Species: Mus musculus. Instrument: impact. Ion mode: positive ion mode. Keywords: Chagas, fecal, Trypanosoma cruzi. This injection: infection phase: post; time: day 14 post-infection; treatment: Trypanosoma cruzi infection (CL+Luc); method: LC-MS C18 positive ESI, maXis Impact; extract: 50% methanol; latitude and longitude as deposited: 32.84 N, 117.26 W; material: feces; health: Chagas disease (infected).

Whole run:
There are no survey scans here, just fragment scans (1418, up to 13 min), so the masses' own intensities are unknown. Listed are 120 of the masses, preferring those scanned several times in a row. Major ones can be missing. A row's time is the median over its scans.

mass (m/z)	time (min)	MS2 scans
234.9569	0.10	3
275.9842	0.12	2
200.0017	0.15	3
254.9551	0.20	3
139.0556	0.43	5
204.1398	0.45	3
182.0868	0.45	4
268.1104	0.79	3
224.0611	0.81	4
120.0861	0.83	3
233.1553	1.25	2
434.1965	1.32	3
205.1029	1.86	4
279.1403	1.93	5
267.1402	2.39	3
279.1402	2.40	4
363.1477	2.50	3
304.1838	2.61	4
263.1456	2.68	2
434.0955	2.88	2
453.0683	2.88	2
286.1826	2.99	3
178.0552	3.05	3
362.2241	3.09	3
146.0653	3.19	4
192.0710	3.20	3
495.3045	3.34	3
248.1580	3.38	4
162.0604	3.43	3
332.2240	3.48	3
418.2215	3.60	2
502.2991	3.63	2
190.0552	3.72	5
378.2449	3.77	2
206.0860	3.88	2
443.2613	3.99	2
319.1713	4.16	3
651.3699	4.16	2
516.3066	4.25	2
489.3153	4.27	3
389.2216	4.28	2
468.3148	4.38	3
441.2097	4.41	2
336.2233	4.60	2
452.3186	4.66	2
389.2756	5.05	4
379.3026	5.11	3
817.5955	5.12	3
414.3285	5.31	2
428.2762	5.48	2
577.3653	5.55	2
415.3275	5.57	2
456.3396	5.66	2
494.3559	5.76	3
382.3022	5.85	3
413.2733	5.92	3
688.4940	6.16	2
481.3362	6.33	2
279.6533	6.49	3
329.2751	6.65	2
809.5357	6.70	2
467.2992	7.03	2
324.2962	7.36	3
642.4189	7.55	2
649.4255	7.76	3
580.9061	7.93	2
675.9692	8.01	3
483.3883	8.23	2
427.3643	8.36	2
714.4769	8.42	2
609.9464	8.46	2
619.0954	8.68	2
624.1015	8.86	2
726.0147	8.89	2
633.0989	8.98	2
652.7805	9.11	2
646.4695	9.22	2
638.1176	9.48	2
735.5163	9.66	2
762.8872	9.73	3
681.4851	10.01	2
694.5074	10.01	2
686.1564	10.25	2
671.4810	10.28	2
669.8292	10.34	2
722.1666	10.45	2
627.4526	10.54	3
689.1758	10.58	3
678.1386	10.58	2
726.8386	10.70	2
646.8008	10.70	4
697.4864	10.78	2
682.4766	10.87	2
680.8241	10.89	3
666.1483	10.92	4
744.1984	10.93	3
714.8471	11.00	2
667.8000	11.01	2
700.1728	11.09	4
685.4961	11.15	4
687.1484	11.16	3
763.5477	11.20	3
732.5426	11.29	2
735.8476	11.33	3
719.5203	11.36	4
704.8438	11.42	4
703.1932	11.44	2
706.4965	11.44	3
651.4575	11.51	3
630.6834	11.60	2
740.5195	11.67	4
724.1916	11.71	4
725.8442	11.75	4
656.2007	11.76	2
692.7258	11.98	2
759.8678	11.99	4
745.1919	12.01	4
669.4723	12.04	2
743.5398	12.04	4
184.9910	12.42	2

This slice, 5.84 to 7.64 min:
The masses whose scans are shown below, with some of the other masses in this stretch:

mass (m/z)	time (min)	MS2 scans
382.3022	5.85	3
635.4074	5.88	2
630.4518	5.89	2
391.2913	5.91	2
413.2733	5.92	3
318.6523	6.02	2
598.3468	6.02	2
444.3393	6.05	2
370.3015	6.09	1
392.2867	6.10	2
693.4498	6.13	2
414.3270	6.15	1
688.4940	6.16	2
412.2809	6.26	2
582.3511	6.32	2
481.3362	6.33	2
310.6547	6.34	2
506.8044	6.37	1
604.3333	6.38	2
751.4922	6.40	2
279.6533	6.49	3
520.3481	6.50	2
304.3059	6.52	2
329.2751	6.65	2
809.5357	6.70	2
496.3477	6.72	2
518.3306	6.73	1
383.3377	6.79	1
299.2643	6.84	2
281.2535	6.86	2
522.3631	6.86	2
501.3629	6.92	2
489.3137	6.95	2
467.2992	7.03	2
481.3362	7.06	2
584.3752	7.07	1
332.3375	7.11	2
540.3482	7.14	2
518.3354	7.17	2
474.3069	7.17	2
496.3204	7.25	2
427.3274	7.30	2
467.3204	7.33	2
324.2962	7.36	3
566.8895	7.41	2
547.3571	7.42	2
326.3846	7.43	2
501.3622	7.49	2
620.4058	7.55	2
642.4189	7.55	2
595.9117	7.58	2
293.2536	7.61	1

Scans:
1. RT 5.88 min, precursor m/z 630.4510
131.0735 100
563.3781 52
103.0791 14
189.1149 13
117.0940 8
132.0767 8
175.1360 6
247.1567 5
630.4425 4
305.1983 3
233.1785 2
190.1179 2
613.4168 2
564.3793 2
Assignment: Tentative composition C30H64NO12+.
Fragment ions: 189.1149: C9H17O4+ | 247.1567: C12H23O5+ | 563.3781: C29H55O10+ | 630.4425: precursor

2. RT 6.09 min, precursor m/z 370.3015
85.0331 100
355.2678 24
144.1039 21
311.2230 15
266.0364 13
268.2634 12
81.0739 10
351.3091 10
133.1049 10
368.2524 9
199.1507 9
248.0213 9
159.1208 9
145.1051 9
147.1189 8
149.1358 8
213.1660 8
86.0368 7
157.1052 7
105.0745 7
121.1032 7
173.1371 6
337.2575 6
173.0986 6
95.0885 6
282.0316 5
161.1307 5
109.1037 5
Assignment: Tentative composition C21H40NO4+. Some main peaks are unassigned, so the spectrum may be mixed.

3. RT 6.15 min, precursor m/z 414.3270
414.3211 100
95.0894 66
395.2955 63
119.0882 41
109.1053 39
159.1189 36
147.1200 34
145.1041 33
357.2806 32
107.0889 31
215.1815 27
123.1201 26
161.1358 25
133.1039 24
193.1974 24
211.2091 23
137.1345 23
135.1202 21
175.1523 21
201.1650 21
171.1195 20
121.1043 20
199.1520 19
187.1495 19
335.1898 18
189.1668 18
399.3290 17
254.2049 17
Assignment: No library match. Formula: undetermined. By mass alone: 159.1189 C12H15+, 137.1345 C10H17+.

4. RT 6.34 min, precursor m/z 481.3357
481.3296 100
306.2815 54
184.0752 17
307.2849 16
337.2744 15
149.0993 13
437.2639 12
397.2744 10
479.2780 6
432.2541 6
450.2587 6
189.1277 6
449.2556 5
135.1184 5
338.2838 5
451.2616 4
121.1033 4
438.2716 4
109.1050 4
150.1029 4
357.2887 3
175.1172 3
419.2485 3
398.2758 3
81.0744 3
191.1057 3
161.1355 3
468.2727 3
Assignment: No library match. Formula: undetermined. By mass alone: 135.1184 C10H15+, 121.1033 C9H13+.

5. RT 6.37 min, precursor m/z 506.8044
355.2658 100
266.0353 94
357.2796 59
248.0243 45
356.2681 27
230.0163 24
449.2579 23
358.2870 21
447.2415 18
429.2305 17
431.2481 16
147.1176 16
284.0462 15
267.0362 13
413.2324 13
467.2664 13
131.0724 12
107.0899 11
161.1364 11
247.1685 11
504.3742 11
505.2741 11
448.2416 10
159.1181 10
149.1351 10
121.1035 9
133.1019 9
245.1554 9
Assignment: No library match. Formula: undetermined. By mass alone: 159.1181 C12H15+, 147.1176 C11H15+.

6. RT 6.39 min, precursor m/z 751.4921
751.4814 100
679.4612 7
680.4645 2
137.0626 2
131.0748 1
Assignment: Tentative composition C36H72NaO14+. This ion alone may not settle the call.

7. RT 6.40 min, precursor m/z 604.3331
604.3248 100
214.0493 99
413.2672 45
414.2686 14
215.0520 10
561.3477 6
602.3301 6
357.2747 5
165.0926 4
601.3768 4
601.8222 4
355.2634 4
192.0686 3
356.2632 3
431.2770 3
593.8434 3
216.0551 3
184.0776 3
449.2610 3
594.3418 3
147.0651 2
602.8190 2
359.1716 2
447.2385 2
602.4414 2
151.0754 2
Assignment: Tentative composition C34H47NNaO7+.
Fragment ions: 165.0926: C10H13O2+ | 604.3248: precursor
Ranked candidates for C34H47NO7 [M+Na]+: CC(CCC(=O)O)C1CCC2C3C(O)CC4CC(OC(=O)CC5C(=O)Nc6ccccc65)CCC4(C)C3CC(O)C12C (in silico) (23%) | none of these (77%)

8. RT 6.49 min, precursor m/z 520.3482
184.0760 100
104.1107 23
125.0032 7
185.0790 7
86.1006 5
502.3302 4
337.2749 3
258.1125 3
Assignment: C26H51NO7P+; most likely C26H50NO7P as [M+H]+. No structure assigned. Likely class: Glycerophospholipids.

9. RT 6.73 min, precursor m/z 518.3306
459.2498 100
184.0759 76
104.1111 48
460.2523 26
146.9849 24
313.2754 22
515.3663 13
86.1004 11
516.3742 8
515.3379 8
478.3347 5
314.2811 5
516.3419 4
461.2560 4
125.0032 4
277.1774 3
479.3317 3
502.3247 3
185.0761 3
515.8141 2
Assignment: Likely the lipid LPC 16:0 (C24H50NO7P, [M+Na]+).
Fragment ions: 146.9849: C4H4O4P+ | 313.2754: C19H37O3+ | 459.2498: C21H41NaO7P+ (C3H9N lost) | 478.3347: C24H49NO6P+ (HNaO lost)

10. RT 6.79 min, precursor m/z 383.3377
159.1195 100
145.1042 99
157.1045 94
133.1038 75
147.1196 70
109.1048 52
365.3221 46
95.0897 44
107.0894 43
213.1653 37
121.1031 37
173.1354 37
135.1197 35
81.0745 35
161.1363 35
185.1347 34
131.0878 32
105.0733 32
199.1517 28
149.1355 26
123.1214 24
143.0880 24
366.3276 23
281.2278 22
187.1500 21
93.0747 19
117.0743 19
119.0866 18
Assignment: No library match. Formula: undetermined. By mass alone: 121.1031 C9H13+, 119.0866 C9H11+.

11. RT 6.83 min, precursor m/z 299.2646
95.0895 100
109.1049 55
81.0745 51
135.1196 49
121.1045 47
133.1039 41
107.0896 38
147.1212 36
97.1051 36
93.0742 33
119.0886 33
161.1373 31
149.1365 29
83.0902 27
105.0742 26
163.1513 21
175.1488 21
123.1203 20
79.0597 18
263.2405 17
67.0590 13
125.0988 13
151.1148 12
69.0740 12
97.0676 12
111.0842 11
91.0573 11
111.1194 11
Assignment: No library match. Formula: undetermined.

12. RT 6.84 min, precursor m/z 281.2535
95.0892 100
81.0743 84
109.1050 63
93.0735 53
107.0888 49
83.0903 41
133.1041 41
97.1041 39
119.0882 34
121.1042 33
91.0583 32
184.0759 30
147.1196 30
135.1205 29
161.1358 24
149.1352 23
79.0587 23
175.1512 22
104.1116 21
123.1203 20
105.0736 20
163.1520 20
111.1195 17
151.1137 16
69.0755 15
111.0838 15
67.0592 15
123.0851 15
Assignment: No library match. Formula: undetermined.

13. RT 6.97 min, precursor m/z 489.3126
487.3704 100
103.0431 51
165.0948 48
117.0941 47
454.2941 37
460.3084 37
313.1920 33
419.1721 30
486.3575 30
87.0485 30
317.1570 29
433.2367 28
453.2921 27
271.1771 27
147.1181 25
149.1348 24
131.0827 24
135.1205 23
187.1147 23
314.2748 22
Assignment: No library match. Formula: undetermined. Precursor loses 2 H2O to 453.2921. By mass alone: 149.1348 C11H17+, 147.1181 C11H15+.

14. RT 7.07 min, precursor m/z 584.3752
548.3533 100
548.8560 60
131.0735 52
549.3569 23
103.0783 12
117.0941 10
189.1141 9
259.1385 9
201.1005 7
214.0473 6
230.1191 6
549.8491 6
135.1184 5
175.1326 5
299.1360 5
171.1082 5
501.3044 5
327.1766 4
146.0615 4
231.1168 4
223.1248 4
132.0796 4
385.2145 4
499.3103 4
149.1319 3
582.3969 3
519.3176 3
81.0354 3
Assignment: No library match. Formula: undetermined. Precursor loses 2 H2O to 548.3533. By mass alone: 135.1184 C10H15+.

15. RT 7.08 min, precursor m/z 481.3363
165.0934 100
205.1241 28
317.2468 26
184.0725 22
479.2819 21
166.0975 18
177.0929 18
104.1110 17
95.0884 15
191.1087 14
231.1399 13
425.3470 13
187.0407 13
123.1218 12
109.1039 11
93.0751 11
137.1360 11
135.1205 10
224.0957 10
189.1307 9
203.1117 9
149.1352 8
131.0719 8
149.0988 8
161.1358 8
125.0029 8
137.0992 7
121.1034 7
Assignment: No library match. Formula: undetermined. By mass alone: 121.1034 C9H13+.

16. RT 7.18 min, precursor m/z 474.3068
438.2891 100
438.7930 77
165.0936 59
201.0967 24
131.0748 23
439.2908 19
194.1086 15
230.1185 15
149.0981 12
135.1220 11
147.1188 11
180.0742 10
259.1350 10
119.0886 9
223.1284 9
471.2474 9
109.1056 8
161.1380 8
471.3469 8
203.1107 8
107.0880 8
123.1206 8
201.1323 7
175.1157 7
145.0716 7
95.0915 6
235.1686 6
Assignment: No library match. Formula: undetermined. Precursor loses 2 H2O to 438.2891. By mass alone: 147.1188 C11H15+.

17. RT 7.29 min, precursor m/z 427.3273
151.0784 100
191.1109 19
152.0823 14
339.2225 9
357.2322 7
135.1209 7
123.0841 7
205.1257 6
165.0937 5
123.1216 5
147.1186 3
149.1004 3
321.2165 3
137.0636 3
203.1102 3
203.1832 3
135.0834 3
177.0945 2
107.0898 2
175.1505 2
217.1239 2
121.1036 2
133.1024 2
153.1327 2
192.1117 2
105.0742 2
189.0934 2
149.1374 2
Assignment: Tentative composition C28H43O3+. Some main peaks are unassigned, so the spectrum may be mixed.

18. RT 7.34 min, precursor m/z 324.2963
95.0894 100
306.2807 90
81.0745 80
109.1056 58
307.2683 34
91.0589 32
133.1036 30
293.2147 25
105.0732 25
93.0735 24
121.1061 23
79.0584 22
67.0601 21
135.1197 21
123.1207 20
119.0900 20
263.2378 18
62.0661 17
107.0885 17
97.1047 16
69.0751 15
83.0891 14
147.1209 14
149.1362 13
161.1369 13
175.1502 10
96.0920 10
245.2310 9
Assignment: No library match. Formula: undetermined. Precursor loses NH3 to 307.2683.

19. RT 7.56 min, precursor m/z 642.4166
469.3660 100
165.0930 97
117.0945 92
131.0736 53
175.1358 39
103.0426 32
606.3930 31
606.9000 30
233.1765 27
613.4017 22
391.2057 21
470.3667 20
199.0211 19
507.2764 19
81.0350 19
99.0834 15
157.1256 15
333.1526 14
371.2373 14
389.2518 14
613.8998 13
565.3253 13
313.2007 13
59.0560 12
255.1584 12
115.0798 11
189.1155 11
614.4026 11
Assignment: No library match. Formula: undetermined. Precursor loses 2 H2O to 606.3930. By mass alone: 81.0350 C5H5O+.

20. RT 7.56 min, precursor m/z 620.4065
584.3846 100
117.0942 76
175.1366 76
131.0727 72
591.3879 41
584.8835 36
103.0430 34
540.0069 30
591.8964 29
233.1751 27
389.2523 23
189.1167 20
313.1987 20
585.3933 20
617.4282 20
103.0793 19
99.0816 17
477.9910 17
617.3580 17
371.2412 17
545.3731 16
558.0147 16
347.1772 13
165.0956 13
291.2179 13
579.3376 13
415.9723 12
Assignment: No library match. Formula: undetermined. Precursor loses 2 H2O to 584.3846, C2H5NO2 to 545.3731.

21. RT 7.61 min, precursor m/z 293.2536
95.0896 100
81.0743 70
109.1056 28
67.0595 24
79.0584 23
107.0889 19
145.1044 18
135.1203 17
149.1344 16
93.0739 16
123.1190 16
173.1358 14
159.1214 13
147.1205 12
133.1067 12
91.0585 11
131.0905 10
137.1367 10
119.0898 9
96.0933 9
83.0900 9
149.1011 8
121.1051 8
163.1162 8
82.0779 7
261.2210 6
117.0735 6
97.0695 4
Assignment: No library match. Formula: undetermined.

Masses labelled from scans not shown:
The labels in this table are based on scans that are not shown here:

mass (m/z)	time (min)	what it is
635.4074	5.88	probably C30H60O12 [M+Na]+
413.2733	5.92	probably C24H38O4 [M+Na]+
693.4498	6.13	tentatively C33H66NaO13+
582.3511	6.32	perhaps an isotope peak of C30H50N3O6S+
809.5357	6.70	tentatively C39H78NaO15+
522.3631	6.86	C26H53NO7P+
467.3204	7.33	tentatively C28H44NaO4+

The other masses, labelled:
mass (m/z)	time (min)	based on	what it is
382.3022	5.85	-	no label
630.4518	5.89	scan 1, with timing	probably [M+NH4]+ of the molecule that gives 635.4074 (C30H60O12)
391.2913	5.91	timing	probably [M+H]+ of the molecule that gives 413.2733 (C24H38O4)
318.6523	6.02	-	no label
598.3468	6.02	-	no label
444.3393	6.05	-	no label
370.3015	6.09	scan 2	tentatively C21H40NO4+ (the spectrum may be mixed)
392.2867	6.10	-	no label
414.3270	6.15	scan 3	no label
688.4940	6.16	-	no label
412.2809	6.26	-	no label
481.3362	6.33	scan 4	no label
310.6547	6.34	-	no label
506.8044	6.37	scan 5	no label
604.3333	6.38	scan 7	tentatively C34H47NNaO7+
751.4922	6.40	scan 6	tentatively C36H72NaO14+
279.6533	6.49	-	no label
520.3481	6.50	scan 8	probably C26H50NO7P [M+H]+
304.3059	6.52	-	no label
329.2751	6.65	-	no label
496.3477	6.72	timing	probably [M+H]+ of the molecule that gives 518.3306 (likely LPC 16:0)
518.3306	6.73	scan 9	likely LPC 16:0, C24H50NO7P [M+Na]+
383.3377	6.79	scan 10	no label
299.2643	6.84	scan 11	no label
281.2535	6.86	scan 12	no label
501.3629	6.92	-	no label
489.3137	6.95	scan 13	no label
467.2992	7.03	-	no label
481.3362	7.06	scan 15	no label
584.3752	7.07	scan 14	no label
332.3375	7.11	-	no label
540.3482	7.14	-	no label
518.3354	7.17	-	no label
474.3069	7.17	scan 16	no label
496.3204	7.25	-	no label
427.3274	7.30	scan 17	tentatively C28H43O3+ (the spectrum may be mixed)
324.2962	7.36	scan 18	no label
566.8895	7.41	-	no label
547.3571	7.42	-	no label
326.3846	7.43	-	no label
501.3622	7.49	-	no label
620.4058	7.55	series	probably a PEG-type polymer or detergent, in a series 44.026 Da apart in neutral mass
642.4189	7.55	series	probably a PEG-type polymer or detergent, in a series 44.026 Da apart in neutral mass
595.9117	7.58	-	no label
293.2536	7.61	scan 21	no label

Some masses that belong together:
- At 5.88 min, 2 masses probably come from one molecule, C30H60O12: 635.4074 [M+Na]+ and 630.4518 [M+NH4]+.
- At 5.92 min, 2 masses probably come from one molecule, C24H38O4: 413.2733 [M+Na]+ and 391.2913 [M+H]+.
- At 6.73 min, 2 masses probably come from one molecule, likely LPC 16:0 (C24H50NO7P): 518.3306 [M+Na]+ and 496.3477 [M+H]+.